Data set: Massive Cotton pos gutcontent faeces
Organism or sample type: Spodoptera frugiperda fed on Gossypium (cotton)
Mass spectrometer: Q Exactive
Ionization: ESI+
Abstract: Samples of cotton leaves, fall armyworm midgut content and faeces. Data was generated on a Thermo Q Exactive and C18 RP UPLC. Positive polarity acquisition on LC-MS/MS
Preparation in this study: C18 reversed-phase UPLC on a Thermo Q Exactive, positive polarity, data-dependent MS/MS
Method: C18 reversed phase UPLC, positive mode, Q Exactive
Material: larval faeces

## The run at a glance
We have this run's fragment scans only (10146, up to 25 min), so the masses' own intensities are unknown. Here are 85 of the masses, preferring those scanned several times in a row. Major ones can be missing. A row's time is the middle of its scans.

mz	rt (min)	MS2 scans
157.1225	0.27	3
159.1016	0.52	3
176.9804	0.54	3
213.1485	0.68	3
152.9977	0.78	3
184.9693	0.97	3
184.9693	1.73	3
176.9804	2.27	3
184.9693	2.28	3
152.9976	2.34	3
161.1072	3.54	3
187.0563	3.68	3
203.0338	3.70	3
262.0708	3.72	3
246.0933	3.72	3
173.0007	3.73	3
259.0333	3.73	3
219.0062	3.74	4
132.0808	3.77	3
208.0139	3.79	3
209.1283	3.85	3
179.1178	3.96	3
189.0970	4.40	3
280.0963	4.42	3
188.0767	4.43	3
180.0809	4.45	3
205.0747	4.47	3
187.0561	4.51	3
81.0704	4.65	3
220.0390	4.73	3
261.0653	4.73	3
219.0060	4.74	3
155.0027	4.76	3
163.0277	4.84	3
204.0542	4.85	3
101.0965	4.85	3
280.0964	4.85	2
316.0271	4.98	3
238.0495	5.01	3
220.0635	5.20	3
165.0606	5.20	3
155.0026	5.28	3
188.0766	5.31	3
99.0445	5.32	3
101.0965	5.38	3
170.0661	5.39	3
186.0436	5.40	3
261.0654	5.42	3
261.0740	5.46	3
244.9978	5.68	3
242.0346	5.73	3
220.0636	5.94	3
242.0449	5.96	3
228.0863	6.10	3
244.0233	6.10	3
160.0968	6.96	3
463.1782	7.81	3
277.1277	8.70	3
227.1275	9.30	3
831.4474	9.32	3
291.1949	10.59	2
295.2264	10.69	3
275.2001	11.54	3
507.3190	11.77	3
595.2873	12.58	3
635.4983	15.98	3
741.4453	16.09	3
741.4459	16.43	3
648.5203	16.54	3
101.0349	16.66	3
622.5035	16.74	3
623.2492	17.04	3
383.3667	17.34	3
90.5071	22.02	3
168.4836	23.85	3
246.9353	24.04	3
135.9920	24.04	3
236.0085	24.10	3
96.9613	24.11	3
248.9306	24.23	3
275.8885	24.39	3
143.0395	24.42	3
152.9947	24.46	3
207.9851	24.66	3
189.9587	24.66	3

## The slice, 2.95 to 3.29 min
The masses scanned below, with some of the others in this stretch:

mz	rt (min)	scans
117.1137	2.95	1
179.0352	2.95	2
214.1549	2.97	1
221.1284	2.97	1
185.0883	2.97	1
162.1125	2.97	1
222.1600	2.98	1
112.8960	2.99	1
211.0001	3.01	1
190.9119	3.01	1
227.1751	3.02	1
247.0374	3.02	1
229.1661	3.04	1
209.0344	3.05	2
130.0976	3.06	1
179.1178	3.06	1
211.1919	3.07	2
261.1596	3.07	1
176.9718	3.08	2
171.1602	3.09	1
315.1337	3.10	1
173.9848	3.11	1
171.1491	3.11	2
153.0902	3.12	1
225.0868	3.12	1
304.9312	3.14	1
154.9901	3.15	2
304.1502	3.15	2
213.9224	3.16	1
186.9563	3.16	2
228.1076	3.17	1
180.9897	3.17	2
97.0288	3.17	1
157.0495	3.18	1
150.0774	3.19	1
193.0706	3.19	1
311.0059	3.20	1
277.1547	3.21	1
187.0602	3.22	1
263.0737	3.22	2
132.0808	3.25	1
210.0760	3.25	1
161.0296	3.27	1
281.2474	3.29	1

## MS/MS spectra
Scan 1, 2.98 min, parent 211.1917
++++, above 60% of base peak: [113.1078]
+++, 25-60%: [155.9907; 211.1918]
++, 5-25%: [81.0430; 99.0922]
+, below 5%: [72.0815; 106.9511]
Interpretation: Best ion formula, uncertain: C11H23N4+. Confidence 0.87.
Peak formulas, by exact mass:
- 72.0815 C4H10N+
- 99.0922 C5H11N2+
- 113.1078 C6H13N2+
- 211.1918 C11H23N4+ (precursor)

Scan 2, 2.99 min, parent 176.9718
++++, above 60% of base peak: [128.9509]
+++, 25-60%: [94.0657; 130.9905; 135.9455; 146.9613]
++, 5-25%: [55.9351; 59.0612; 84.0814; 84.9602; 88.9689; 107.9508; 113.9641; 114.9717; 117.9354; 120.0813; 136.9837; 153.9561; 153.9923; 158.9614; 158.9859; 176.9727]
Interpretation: Reads as inorganic or metal-containing ion. Confidence 0.80.

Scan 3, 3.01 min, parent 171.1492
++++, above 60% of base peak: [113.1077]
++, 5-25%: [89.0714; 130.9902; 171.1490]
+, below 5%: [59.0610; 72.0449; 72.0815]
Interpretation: Likely formula C9H18N2O ([M+H]+, ion C9H19N2O+). Confidence 0.86.
Peak formulas, by exact mass:
- 72.0815 C4H10N+
- 89.0714 C3H9N2O+
- 113.1077 C6H13N2+
- 171.1490 C9H19N2O+ (precursor)

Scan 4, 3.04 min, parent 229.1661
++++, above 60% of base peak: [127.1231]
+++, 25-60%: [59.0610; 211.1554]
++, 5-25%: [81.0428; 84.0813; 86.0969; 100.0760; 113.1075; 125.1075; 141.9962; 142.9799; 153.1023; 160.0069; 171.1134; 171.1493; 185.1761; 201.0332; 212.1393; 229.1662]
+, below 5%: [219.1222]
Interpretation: Likely formula C10H20N4O2 ([M+H]+, ion C10H21N4O2+). Confidence 0.91.
Peak formulas, by exact mass:
- 59.0610 C2H7N2+
- 84.0813 C5H10N+
- 86.0969 C5H12N+
- 100.0760 C5H10NO+
- 113.1075 C6H13N2+
- 125.1075 C7H13N2+
- 127.1231 C7H15N2+
- 153.1023 C8H13N2O+
- 171.1134 C8H15N2O2+
- 171.1493 C9H19N2O+
- 185.1761 C9H21N4+
- 211.1554 C10H19N4O+
- 212.1393 C10H18N3O2+
- 229.1662 C10H21N4O2+ (precursor)
Chance of each structure for C10H20N4O2 [M+H]+:
- CC(N)=NCCCCC(N=C(C)N)C(=O)O (in silico), p=0.15
- other, p=0.85

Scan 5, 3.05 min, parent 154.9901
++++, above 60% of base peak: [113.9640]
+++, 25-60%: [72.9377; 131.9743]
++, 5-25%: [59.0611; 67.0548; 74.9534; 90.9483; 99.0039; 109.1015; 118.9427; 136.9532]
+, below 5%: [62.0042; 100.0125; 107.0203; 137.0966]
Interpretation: Reads as inorganic or metal-containing ion. Confidence 0.80.

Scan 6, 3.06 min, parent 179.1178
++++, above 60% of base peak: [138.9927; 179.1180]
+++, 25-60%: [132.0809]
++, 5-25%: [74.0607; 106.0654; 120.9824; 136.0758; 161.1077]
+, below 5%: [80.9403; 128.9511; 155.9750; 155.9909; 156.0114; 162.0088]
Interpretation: Composition C10H15N2O+; not identified further.

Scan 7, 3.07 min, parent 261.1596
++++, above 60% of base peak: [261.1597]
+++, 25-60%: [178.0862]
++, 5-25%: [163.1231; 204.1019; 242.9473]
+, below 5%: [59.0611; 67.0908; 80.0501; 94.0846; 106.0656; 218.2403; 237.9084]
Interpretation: Best ion formula, uncertain: C15H21N2O2+. Confidence 0.72.
Peak formulas, by exact mass:
- 59.0611 C2H7N2+
- 80.0501 C5H6N+
- 106.0656 C7H8N+
- 163.1231 C10H15N2+
- 178.0862 C10H12NO2+
- 204.1019 C12H14NO2+
- 261.1597 C15H21N2O2+ (precursor)

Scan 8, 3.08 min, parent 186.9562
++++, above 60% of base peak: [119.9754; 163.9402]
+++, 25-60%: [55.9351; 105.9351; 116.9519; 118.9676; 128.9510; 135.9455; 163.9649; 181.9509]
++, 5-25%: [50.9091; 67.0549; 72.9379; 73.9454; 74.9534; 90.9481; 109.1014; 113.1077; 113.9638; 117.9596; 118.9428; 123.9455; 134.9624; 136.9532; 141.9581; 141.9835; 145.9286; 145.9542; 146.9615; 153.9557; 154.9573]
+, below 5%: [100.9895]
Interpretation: Reads as inorganic or metal-containing ion. Confidence 0.80.

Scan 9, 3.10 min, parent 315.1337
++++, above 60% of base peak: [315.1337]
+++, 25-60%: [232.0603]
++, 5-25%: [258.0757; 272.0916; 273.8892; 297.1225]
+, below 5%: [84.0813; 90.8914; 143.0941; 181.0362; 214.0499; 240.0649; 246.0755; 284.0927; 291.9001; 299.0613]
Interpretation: Best ion formula, uncertain: C17H19N2O4+. Confidence 0.78.
Peak formulas, by exact mass:
- 84.0813 C5H10N+
- 214.0499 C12H8NO3+
- 232.0603 C12H10NO4+
- 272.0916 C15H14NO4+
- 284.0927 C16H14NO4+
- 315.1337 C17H19N2O4+ (precursor)

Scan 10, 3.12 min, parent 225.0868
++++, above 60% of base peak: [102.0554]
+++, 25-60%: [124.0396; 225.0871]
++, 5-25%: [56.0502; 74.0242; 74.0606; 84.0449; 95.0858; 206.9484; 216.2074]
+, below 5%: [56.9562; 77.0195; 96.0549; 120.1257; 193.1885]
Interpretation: Composition C10H13N2O4+; not identified further. Confidence 1.00. Class: Carboxylic acids and derivatives.
Peak formulas, by exact mass:
- 56.0502 C3H6N+
- 74.0242 C2H4NO2+
- 74.0606 C3H8NO+
- 84.0449 C4H6NO+
- 95.0858 C7H11+
- 102.0554 C4H8NO2+
- 124.0396 C6H6NO2+
- 225.0871 C10H13N2O4+ (precursor)

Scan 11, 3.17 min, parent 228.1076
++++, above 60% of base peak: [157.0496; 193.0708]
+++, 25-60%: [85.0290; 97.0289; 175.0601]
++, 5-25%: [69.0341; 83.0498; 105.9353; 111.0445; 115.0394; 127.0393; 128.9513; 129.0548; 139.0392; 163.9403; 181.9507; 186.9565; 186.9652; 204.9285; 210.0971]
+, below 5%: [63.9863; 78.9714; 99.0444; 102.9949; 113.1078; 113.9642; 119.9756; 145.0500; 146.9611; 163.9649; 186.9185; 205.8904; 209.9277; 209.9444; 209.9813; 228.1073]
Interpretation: Likely formula C7H14O7 ([M+NH4]+, ion C7H18NO7+). Confidence 0.93.
Peak formulas, by exact mass:
- 69.0341 C4H5O+
- 83.0498 C5H7O+
- 85.0290 C4H5O2+
- 97.0289 C5H5O2+
- 99.0444 C5H7O2+
- 111.0445 C6H7O2+
- 115.0394 C5H7O3+
- 127.0393 C6H7O3+
- 129.0548 C6H9O3+
- 139.0392 C7H7O3+
- 157.0496 C7H9O4+
- 175.0601 C7H11O5+
- 193.0708 C7H13O6+
- 210.0971 C7H16NO6+
- 228.1073 C7H18NO7+ (precursor)

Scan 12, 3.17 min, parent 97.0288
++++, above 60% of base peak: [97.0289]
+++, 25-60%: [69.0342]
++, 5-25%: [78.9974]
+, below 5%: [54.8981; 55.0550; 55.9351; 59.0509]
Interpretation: Best ion formula, uncertain: C5H5O2+. Confidence 0.62.
Peak formulas, by exact mass:
- 69.0342 C4H5O+
- 97.0289 C5H5O2+ (precursor)
Chance of each structure for C5H4O2 [M+H]+:
- 4-Pyrone, O=c1ccocc1, p=0.32
- Furfural, O=Cc1ccco1, p=0.05
- other, p=0.63

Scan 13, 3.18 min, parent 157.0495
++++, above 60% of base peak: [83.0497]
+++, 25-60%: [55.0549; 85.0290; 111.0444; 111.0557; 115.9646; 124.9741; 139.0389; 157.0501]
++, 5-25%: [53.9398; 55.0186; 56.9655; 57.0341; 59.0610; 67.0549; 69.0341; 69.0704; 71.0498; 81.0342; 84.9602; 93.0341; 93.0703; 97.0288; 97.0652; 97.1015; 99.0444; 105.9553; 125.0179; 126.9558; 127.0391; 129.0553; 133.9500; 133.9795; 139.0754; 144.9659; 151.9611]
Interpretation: Composition C7H9O4+; not identified further. Confidence 0.98.
Peak formulas, by exact mass:
- 55.0186 C3H3O+
- 55.0549 C4H7+
- 57.0341 C3H5O+
- 67.0549 C5H7+
- 69.0341 C4H5O+
- 69.0704 C5H9+
- 71.0498 C4H7O+
- 81.0342 C5H5O+
- 83.0497 C5H7O+
- 85.0290 C4H5O2+
- 93.0341 C6H5O+
- 97.0288 C5H5O2+
- 99.0444 C5H7O2+
- 111.0444 C6H7O2+
- 127.0391 C6H7O3+
- 129.0553 C6H9O3+
- 139.0389 C7H7O3+
- 157.0501 C7H9O4+ (precursor)

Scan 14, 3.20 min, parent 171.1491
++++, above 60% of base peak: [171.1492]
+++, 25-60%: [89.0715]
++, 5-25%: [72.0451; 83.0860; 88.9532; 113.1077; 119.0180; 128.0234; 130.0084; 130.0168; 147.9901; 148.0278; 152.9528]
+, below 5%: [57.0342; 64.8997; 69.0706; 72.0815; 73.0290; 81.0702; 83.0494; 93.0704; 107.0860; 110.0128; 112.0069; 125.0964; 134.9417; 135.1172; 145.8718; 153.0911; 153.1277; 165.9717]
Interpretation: Likely formula C9H18N2O ([M+H]+, ion C9H19N2O+). Confidence 0.96.
Peak formulas, by exact mass:
- 57.0342 C3H5O+
- 69.0706 C5H9+
- 72.0451 C3H6NO+
- 72.0815 C4H10N+
- 81.0702 C6H9+
- 83.0494 C5H7O+
- 83.0860 C6H11+
- 89.0715 C3H9N2O+
- 93.0704 C7H9+
- 107.0860 C8H11+
- 113.1077 C6H13N2+
- 125.0964 C8H13O+
- 171.1492 C9H19N2O+ (precursor)

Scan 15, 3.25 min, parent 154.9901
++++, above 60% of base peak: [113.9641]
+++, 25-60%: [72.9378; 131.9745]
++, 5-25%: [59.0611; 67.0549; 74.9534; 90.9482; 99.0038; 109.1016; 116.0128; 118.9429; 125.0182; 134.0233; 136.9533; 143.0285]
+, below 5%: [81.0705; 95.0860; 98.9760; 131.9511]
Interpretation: Reads as iron adduct ion (FeC4H7N2O+). Confidence 0.96.

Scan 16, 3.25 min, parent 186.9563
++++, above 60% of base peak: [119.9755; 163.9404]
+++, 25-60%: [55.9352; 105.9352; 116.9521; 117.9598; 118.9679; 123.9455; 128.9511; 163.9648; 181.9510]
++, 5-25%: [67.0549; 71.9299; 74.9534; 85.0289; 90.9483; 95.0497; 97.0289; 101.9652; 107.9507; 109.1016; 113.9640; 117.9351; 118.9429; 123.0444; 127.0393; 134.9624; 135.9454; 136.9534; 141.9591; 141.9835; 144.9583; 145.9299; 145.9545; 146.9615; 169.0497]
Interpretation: Reads as inorganic or metal-containing ion. Confidence 0.80.

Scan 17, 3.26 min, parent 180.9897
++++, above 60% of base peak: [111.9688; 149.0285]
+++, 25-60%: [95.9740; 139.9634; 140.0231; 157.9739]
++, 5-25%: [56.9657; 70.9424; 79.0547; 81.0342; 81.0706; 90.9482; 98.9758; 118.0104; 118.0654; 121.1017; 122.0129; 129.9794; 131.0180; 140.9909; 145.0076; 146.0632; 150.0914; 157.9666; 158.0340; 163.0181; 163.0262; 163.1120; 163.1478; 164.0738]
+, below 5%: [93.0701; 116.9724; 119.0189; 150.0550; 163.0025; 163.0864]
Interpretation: Reads as inorganic or metal-containing ion. This scan alone may not settle the call. Confidence 0.78.

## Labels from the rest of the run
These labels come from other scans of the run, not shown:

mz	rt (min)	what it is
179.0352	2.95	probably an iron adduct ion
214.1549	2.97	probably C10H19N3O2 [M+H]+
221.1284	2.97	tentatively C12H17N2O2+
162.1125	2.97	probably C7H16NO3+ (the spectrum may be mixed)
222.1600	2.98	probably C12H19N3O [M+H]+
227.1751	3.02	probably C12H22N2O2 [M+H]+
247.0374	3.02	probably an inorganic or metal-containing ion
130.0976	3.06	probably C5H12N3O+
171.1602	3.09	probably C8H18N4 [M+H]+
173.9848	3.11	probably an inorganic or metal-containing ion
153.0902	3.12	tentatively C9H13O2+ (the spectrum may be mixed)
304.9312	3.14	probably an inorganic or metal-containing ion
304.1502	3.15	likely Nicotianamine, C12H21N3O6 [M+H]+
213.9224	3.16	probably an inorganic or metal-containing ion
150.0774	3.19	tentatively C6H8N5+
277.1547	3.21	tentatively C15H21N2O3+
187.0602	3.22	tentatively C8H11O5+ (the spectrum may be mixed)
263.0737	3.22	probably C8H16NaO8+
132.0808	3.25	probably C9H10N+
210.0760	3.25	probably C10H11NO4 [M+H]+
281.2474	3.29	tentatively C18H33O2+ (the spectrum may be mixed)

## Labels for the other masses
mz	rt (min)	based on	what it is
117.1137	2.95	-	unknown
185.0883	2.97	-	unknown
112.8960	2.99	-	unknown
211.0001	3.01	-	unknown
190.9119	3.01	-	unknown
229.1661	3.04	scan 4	probably C10H20N4O2 [M+H]+
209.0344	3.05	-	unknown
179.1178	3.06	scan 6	probably C10H15N2O+
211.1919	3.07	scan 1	tentatively C11H23N4+
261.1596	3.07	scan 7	tentatively C15H21N2O2+
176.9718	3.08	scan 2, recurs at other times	probably an inorganic or metal-containing ion (perhaps background, or a peak's tail)
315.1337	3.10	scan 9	tentatively C17H19N2O4+
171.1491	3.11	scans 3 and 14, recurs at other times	probably C9H18N2O [M+H]+ (perhaps background, or a peak's tail)
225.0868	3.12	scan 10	C10H13N2O4+
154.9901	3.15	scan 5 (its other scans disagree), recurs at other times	probably an inorganic or metal-containing ion (perhaps background, or a peak's tail)
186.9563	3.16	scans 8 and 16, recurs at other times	probably an inorganic or metal-containing ion (perhaps background, or a peak's tail)
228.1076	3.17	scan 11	probably C7H14O7 [M+NH4]+
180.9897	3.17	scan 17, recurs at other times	probably an inorganic or metal-containing ion (perhaps background, or a peak's tail)
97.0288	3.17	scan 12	tentatively C5H5O2+
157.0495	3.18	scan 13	C7H9O4+
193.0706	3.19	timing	probably [M+H-H2O]+ of the molecule that gives 228.1076 (C7H14O7)
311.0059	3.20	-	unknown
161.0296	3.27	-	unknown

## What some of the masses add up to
- At 3.17 min, 2 masses probably come from one molecule, C7H14O7: 228.1076 [M+NH4]+ and 193.0706 [M+H-H2O]+.